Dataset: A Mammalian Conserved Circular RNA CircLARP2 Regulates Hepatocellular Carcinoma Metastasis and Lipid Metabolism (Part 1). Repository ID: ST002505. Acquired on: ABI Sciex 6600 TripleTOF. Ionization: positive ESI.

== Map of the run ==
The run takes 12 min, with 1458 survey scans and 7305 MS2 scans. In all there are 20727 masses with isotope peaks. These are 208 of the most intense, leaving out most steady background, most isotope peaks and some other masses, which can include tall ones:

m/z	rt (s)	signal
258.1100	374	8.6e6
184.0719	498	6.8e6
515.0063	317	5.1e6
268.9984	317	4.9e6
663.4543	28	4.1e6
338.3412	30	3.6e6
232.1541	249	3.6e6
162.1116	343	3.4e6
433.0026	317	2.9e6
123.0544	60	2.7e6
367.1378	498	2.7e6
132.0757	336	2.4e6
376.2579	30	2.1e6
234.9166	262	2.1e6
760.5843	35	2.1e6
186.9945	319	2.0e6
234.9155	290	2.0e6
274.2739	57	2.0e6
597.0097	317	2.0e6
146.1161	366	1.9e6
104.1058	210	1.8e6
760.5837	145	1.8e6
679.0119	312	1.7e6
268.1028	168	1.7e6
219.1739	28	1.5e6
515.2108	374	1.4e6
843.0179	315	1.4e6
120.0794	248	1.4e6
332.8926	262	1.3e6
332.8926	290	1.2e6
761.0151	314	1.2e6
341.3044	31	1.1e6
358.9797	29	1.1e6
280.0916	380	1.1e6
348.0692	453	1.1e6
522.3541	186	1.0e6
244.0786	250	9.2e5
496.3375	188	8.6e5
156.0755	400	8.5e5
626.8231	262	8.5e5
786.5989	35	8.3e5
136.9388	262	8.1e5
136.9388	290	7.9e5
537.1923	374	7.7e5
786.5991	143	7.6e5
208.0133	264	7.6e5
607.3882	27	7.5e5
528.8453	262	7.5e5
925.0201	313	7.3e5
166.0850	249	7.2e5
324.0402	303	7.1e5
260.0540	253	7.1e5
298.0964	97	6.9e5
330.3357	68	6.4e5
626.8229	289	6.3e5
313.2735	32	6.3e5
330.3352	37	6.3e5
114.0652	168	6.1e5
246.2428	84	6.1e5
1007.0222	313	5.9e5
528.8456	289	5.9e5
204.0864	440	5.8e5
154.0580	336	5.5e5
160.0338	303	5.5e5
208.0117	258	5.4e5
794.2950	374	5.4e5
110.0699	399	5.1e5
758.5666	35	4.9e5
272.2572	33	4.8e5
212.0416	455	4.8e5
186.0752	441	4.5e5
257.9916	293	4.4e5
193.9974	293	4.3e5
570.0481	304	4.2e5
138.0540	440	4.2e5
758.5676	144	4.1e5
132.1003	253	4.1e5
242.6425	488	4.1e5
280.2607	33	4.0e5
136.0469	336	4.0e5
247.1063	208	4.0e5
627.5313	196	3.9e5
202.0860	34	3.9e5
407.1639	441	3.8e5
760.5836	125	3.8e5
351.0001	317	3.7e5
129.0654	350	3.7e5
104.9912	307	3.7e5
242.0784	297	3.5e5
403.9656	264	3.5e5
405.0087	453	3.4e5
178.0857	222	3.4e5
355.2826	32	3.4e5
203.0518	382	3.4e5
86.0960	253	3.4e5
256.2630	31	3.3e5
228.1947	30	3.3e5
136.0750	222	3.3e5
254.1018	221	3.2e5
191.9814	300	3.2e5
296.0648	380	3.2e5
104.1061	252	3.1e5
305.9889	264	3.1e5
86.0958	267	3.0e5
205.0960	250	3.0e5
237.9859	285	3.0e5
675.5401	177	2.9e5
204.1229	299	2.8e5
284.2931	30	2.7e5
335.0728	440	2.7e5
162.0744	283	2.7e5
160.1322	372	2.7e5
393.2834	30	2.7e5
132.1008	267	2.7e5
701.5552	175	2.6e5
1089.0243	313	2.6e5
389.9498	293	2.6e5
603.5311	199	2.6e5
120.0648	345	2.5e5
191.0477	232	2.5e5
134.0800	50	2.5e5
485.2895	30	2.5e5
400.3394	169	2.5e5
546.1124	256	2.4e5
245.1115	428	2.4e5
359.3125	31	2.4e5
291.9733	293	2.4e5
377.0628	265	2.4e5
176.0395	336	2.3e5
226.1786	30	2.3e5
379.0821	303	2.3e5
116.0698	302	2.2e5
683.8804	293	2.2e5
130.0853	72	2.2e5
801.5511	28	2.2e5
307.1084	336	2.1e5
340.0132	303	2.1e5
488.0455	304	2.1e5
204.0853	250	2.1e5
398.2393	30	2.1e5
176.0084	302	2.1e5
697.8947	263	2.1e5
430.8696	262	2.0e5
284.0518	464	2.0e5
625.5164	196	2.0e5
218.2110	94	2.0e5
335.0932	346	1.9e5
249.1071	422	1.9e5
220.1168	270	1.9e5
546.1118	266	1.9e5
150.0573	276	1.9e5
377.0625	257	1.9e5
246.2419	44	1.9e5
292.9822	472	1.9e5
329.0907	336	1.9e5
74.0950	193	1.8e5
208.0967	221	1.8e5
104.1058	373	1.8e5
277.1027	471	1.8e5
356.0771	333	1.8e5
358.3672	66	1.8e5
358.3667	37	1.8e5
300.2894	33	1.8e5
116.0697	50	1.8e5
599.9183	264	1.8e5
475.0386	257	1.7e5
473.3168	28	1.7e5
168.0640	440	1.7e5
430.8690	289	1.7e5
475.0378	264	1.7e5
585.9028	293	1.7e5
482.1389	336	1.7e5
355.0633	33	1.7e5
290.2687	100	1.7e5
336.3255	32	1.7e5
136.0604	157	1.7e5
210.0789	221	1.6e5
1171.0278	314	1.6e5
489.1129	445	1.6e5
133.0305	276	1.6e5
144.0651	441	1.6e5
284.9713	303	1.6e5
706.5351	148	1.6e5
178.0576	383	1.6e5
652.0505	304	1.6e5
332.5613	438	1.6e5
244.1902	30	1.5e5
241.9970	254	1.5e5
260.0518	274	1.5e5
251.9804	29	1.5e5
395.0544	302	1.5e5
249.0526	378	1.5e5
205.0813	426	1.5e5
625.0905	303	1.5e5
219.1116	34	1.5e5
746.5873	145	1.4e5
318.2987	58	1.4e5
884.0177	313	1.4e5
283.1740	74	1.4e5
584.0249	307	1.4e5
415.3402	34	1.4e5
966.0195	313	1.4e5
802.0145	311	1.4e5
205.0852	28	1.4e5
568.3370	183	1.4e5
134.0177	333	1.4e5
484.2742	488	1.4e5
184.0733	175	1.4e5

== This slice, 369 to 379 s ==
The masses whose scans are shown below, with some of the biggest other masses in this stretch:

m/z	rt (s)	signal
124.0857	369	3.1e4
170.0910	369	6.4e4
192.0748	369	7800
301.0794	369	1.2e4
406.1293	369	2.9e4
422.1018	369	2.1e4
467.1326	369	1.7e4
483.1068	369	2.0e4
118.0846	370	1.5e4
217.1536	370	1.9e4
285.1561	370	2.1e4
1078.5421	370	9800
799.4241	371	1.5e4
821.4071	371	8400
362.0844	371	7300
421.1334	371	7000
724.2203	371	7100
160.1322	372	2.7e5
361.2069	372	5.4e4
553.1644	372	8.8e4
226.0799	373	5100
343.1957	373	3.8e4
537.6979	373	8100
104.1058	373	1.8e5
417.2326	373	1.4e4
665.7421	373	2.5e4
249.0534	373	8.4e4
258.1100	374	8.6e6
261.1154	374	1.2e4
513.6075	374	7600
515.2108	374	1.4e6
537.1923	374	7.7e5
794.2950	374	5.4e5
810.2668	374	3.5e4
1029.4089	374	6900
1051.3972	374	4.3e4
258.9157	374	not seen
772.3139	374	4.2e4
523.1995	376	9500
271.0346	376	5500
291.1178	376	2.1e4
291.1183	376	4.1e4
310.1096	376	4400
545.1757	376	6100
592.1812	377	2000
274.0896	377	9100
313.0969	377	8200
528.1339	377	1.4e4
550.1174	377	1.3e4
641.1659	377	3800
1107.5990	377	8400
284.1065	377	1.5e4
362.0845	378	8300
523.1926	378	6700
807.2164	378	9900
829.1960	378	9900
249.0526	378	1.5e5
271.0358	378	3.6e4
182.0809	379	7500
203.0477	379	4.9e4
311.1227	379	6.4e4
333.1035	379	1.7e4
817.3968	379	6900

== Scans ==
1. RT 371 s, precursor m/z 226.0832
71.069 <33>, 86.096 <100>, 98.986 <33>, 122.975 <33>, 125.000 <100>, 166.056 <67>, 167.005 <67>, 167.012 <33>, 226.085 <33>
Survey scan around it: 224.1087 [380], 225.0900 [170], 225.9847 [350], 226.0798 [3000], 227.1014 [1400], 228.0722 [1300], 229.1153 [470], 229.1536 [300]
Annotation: Tentative composition C7H17NO5P+. (p = 0.76).
Annotated peaks:
- m/z 86.096 C5H12N+ loss of C2H5O5P
- m/z 125.000 C2H6O4P+ loss of C5H11NO
- m/z 226.085 precursor
Candidates for C7H17NO5P [M]+, with the chance of each:
- 2-[acetyloxy(hydroxy)phosphoryl]oxyethyl-trimethylazanium, CC(=O)OP(=O)(O)OCC[N+](C)(C)C (0.18)
- other (0.82)

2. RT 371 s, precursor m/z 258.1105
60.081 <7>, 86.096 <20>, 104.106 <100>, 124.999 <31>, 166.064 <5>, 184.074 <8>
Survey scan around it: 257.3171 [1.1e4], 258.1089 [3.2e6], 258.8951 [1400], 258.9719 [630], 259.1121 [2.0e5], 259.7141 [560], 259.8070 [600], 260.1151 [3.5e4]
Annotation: Level 2: Glycero-3-phosphocholine | C8H20NO6P | [M+H]+ | C[N+](C)(C)CCOP(=O)([O-])OCC(O)CO. (Glycerophospholipids).
Annotated peaks:
- m/z 60.081 C3H10N+ loss of C5H11O6P
- m/z 86.096 C5H12N+ loss of C3H9O6P
- m/z 104.106 C5H14NO+ loss of C3H7O5P
- m/z 124.999 C2H6O4P+ loss of C6H15NO2
- m/z 166.064 C5H13NO3P+ loss of C3H8O3
- m/z 184.074 C5H15NO4P+ loss of C3H6O2

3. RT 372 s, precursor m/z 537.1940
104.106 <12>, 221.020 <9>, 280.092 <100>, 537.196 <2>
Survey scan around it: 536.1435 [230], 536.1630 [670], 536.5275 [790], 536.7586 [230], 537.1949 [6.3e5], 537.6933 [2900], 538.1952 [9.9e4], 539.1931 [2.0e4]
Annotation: Elutes with scan 2, and together they fit one molecule, C8H20NO6P, as [M+H]+ there and [2M+Na]+ here. So this ion is probably C16H40N2NaO12P2+.
Annotated peaks:
- m/z 104.106 C5H14NO+
- m/z 537.196 precursor

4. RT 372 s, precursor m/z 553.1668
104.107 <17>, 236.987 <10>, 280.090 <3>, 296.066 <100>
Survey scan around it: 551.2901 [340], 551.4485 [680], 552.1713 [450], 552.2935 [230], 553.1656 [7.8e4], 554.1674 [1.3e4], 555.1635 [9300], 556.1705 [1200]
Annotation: Comes out with scan 2, and together they fit one molecule, C8H20NO6P, as [M+H]+ there and [2M+K]+ here. The ion is then C16H40KN2O12P2+.
Annotated peaks:
- m/z 104.107 C5H14NO+

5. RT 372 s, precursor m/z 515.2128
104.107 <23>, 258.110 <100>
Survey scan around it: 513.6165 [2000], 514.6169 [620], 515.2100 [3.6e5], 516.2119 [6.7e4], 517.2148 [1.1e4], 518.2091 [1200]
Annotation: Elutes with scan 2, and the two masses fit one molecule, C8H20NO6P, as [M+H]+ there and [2M+H]+ here. That would make the ion C16H41N2O12P2+.
Annotated peaks:
- m/z 104.107 C5H14NO+

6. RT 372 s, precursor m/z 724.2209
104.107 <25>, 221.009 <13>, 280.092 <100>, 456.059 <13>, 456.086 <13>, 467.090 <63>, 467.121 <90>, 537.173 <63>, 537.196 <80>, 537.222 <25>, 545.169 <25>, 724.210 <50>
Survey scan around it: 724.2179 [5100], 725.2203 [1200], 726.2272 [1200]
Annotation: Tentative formulas, best first: C36H38NO15+ 0.15. Low-mass fragments fit 104.107 C5H14NO+. Possible markers: 104.107 (choline).

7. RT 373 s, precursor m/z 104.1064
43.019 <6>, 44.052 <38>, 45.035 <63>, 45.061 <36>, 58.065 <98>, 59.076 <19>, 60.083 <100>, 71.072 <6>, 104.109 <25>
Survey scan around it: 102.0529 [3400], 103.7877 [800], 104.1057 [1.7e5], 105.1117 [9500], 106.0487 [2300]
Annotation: Appears at about the same time as scan 2, which has this ion among its fragments, so it may be a piece broken off in the ion source. From this scan alone: Composition C5H14NO+; not identified further. Possibly formed in the source. Much of the strong signal is not assigned to this ion.

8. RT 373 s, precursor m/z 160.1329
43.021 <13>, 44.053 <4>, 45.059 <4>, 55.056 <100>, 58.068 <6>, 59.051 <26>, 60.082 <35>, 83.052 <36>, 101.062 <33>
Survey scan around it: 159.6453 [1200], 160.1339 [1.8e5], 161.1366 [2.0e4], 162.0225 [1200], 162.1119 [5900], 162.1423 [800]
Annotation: Composition C8H18NO2+; not identified further. This scan alone may not settle the call. Much of the strong signal is not assigned to this ion.

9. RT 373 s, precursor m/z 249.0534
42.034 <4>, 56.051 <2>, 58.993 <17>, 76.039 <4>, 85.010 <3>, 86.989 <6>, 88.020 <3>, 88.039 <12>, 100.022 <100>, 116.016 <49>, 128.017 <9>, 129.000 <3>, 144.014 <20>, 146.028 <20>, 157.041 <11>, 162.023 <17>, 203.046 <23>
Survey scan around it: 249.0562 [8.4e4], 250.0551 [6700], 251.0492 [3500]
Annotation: C8H13N2O5S+; most likely C8H12N2O5S as [M+H]+. No structure assigned. (p = 0.98). Class: Carboxylic acids and derivatives.
Annotated peaks:
- m/z 76.039 C2H6NO2+ loss of C6H7NO3S
- m/z 86.989 C3H3OS+ loss of C5H10N2O4
- m/z 88.039 C3H6NO2+ loss of C5H7NO3S
- m/z 100.022 C4H6NS+ loss of C4H7NO5
- m/z 116.016 C4H6NOS+ loss of C4H7NO4
- m/z 128.017 C5H6NOS+ loss of C3H7NO4
- m/z 146.028 C5H8NO2S+ loss of C3H5NO3
Candidates for C8H12N2O5S [M+H]+, with the chance of each:
- CC1(C(=O)O)NC(C(=O)NCC(=O)O)CS1 (in silico) (0.17)
- O=C(O)CNC(=O)C1CSCC(C(=O)O)N1 (in silico) (0.03)
- other (0.80)

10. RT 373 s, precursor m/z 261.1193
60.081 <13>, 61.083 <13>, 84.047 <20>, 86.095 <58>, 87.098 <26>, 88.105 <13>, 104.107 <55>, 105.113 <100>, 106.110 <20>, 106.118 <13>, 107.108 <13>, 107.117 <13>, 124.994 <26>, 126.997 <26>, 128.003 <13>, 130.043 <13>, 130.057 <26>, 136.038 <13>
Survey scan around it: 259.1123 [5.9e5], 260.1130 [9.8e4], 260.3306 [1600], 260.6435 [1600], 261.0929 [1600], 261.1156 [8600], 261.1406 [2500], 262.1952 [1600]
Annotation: Low-mass fragments fit 105.113 C3H13N4+, 104.107 C5H14NO+, 86.095 C5H12N+, 60.081 C3H10N+. Possible markers: 104.107 (choline).

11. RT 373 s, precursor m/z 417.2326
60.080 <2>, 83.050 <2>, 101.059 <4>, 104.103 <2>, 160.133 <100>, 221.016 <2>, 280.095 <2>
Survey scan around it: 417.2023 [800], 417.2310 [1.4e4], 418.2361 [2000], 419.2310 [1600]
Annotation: Tentative formulas, best first: C18H33N4O7+ 0.12.

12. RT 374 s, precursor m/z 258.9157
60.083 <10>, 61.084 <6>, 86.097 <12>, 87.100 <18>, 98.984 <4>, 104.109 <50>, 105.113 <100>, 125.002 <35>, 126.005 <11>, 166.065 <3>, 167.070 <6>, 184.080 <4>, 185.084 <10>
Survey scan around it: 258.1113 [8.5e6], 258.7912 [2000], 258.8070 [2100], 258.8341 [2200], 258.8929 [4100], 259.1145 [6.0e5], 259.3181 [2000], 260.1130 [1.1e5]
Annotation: Unknown.

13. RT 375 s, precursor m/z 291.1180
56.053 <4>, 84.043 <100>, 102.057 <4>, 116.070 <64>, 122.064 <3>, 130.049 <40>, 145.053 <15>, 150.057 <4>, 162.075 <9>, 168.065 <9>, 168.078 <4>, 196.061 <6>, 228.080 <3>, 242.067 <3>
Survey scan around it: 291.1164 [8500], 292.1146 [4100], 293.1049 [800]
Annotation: C11H19N2O7+; most likely C11H18N2O7 as [M+H]+. No structure assigned. (p = 0.98). Class: Carboxylic acids and derivatives.
Annotated peaks:
- m/z 84.043 C4H6NO+
- m/z 116.070 C5H10NO2+ loss of C6H9NO5
- m/z 130.049 C5H8NO3+ loss of C6H11NO4
- m/z 162.075 C6H12NO4+ loss of C5H7NO3
- m/z 168.065 C8H10NO3+ loss of C3H9NO4
- m/z 196.061 C9H10NO4+
Candidates for C11H18N2O7 [M+H]+, with the chance of each:
- COC(=O)CCC(NC(=O)CCC(N)C(=O)O)C(=O)O (in silico) (0.21)
- COC(=O)C(N)CCC(=O)NC(CCC(=O)O)C(=O)O (0.03)
- other (0.76)

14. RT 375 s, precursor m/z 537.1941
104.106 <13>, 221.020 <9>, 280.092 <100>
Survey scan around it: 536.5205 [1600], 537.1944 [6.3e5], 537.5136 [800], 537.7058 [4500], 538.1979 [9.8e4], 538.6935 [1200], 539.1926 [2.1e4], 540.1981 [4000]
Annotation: Comes out with scan 2, and together they fit one molecule, C8H20NO6P, as [M+H]+ there and [2M+Na]+ here. So this ion is probably C16H40N2NaO12P2+.
Annotated peaks:
- m/z 104.106 C5H14NO+

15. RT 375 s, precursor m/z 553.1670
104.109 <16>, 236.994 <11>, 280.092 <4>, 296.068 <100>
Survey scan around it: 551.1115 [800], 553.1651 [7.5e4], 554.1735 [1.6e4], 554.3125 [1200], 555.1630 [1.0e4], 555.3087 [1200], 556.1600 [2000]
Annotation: Appears at about the same time as scan 2, and the two masses fit one molecule, C8H20NO6P, as [M+H]+ there and [2M+K]+ here. That would make the ion C16H40KN2O12P2+.

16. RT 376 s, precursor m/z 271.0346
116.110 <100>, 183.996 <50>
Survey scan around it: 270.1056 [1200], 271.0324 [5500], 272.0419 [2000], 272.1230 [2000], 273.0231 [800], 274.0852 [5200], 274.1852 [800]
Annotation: Composition C8H12N2NaO5S+; not identified further. This ion alone may not settle the call. Much of the strong signal is not assigned to this ion.

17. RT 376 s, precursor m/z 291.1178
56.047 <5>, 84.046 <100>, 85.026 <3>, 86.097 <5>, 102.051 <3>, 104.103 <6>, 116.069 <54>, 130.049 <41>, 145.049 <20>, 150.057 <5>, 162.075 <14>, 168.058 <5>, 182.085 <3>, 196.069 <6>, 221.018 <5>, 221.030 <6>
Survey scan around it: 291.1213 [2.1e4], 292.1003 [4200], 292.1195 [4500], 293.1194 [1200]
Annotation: C11H19N2O7+; most likely C11H18N2O7 as [M+H]+. No structure assigned. (p = 0.97). Class: Carboxylic acids and derivatives.
Annotated peaks:
- m/z 86.097 C5H12N+
- m/z 116.069 C5H10NO2+ loss of C6H9NO5
- m/z 130.049 C5H8NO3+ loss of C6H11NO4
- m/z 145.049 C6H9O4+ loss of C5H10N2O3
- m/z 162.075 C6H12NO4+ loss of C5H7NO3
Candidates for C11H18N2O7 [M+H]+, with the chance of each:
- COC(=O)CCC(NC(=O)CCC(N)C(=O)O)C(=O)O (in silico) (0.22)
- other (0.78)

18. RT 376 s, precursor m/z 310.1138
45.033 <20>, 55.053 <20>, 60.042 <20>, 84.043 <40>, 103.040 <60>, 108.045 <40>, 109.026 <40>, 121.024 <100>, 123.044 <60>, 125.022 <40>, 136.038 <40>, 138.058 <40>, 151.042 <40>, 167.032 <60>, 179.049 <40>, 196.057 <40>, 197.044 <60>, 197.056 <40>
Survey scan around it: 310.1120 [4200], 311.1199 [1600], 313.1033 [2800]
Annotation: Low-mass fragments fit 108.045 C6H6NO+, 55.053 C4H7+, 45.033 C2H5O+.

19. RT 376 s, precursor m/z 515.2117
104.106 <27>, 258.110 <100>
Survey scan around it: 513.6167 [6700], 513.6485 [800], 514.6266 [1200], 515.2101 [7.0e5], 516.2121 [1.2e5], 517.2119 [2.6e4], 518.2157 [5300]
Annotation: Appears at about the same time as scan 2, and together they fit one molecule, C8H20NO6P, as [M+H]+ there and [2M+H]+ here. The ion is then C16H41N2O12P2+.
Annotated peaks:
- m/z 104.106 C5H14NO+

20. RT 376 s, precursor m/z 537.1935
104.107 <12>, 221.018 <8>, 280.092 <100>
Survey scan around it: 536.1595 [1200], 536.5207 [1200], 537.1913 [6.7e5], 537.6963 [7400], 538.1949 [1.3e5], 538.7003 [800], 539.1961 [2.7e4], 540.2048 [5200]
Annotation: Appears at about the same time as scan 2, and the two masses fit one molecule, C8H20NO6P, as [M+H]+ there and [2M+Na]+ here. That would make the ion C16H40N2NaO12P2+.
Annotated peaks:
- m/z 104.107 C5H14NO+

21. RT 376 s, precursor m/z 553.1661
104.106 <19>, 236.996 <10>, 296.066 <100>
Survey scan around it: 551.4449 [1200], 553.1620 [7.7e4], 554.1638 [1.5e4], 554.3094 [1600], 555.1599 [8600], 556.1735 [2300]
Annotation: Comes out with scan 2, and the two masses fit one molecule, C8H20NO6P, as [M+H]+ there and [2M+K]+ here. The ion is then C16H40KN2O12P2+.
Annotated peaks:
- m/z 104.106 C5H14NO+

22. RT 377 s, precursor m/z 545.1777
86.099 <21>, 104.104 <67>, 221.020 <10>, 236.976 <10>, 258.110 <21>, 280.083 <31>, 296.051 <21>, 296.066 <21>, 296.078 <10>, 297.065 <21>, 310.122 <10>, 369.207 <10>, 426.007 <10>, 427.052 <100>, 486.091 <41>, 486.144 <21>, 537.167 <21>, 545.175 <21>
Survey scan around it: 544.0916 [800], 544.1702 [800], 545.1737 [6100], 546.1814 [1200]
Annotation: Tentative formulas, best first: C30H26N4NaO5+ 0.42.

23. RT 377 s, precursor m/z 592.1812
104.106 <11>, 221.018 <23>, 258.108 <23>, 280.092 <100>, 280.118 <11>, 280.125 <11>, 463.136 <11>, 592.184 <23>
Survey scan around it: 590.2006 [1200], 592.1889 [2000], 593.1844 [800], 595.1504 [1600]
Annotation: Tentative formulas, best first: C31H30NO11+ 0.13. Precursor loses C5H7NO3 to 463.136. Low-mass fragments fit 104.106 C5H14NO+.

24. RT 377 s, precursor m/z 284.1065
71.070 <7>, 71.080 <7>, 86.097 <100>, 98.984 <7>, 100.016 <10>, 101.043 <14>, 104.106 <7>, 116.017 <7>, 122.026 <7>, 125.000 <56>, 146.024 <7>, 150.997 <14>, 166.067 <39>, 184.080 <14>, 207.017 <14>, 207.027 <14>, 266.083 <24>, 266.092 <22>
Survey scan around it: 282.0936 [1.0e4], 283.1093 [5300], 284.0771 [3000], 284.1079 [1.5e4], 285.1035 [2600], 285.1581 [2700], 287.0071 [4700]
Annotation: Tentative formulas, best first: C12H18N3O3S+ 0.30. Low-mass fragments fit 104.106 C5H14NO+, 86.097 C5H12N+. Possible markers: 86.097 (leucine or isoleucine immonium).

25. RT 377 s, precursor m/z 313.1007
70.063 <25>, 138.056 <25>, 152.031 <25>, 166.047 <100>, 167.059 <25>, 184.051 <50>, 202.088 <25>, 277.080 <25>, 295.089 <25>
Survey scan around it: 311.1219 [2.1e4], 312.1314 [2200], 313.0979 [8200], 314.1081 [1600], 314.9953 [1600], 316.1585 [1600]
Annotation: C11H18N2NaO7+; most likely C11H18N2O7 as [M+Na]+. No structure assigned. (p = 0.93). Class: Carboxylic acids and derivatives. This ion alone may not settle the call.
Annotated peaks:
- m/z 138.056 C7H8NO2+ loss of C4H10NNaO5
- m/z 152.031 C5H7NNaO3+ loss of C6H11NO4
- m/z 166.047 C6H9NNaO3+ loss of C5H9NO4
- m/z 295.089 C11H16N2NaO6+ loss of H2O

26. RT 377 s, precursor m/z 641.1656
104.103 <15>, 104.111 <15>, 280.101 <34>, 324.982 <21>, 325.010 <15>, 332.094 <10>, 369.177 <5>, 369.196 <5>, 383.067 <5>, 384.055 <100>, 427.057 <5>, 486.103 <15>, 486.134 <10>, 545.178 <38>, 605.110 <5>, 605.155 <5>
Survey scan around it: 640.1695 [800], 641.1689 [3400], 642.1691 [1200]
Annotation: Tentative formulas, best first: C32H35O10P2+ 0.08.

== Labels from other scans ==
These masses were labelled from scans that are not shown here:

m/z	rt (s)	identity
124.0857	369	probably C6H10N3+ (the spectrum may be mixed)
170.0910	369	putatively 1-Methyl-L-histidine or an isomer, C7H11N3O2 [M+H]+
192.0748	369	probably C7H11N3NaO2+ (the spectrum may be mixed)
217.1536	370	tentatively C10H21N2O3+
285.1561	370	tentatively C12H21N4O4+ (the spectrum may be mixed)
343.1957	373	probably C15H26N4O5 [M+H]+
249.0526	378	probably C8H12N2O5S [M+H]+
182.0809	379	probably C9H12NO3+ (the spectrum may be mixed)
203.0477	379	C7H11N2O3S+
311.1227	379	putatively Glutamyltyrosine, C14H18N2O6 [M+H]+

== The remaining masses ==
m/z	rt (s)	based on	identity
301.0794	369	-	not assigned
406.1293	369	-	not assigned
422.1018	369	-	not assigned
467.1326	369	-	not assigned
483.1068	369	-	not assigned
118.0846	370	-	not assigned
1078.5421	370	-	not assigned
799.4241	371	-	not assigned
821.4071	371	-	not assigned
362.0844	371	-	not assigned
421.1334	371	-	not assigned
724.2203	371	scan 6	not assigned
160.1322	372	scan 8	probably C8H18NO2+ (the spectrum may be mixed)
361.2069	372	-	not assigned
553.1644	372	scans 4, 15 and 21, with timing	probably [2M+K]+ of the molecule that gives 258.1100 (putatively Glycero-3-phosphocholine)
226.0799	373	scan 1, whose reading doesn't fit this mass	not assigned
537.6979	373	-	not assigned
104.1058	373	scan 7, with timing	C5H14NO+, probably an in-source fragment of the molecule that gives 258.1100 (putatively Glycero-3-phosphocholine)
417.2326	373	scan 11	not assigned
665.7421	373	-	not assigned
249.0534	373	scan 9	probably C8H12N2O5S [M+H]+
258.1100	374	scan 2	putatively Glycero-3-phosphocholine, C8H20NO6P [M+H]+
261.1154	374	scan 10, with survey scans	probably an isotope peak of 258.1100
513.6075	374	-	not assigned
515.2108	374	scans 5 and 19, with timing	probably [2M+H]+ of the molecule that gives 258.1100 (putatively Glycero-3-phosphocholine)
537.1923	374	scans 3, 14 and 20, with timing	probably [2M+Na]+ of the molecule that gives 258.1100 (putatively Glycero-3-phosphocholine)
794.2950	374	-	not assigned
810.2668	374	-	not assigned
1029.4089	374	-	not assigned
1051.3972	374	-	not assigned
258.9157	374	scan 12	not assigned
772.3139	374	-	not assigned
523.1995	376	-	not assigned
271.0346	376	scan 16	probably C8H12N2NaO5S+ (the spectrum may be mixed)
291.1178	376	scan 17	probably C11H18N2O7 [M+H]+
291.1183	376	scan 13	probably C11H18N2O7 [M+H]+
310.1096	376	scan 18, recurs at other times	not assigned (perhaps background, or a peak's tail)
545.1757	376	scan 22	not assigned
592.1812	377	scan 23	not assigned
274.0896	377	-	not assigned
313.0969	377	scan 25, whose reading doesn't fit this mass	not assigned
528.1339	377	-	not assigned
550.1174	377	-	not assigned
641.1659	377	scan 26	not assigned
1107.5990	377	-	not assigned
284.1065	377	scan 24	not assigned
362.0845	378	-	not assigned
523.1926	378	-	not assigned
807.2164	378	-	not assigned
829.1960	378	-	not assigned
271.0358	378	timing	probably [M+Na]+ of the molecule that gives 249.0526 (C8H12N2O5S)
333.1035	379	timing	probably [M+Na]+ of the molecule that gives 311.1227 (putatively Glutamyltyrosine)
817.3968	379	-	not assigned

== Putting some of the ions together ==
- At 374 s, 5 masses probably come from one molecule, putatively Glycero-3-phosphocholine (C8H20NO6P): 258.1100 [M+H]+, 515.2108 [2M+H]+, 537.1923 [2M+Na]+, 553.1644 [2M+K]+ and 104.1058 fragment.
- At 378 s, 2 masses probably come from one molecule, C8H12N2O5S: 249.0526 [M+H]+ and 271.0358 [M+Na]+.
- At 379 s, 2 masses probably come from one molecule, putatively Glutamyltyrosine (C14H18N2O6): 311.1227 [M+H]+ and 333.1035 [M+Na]+.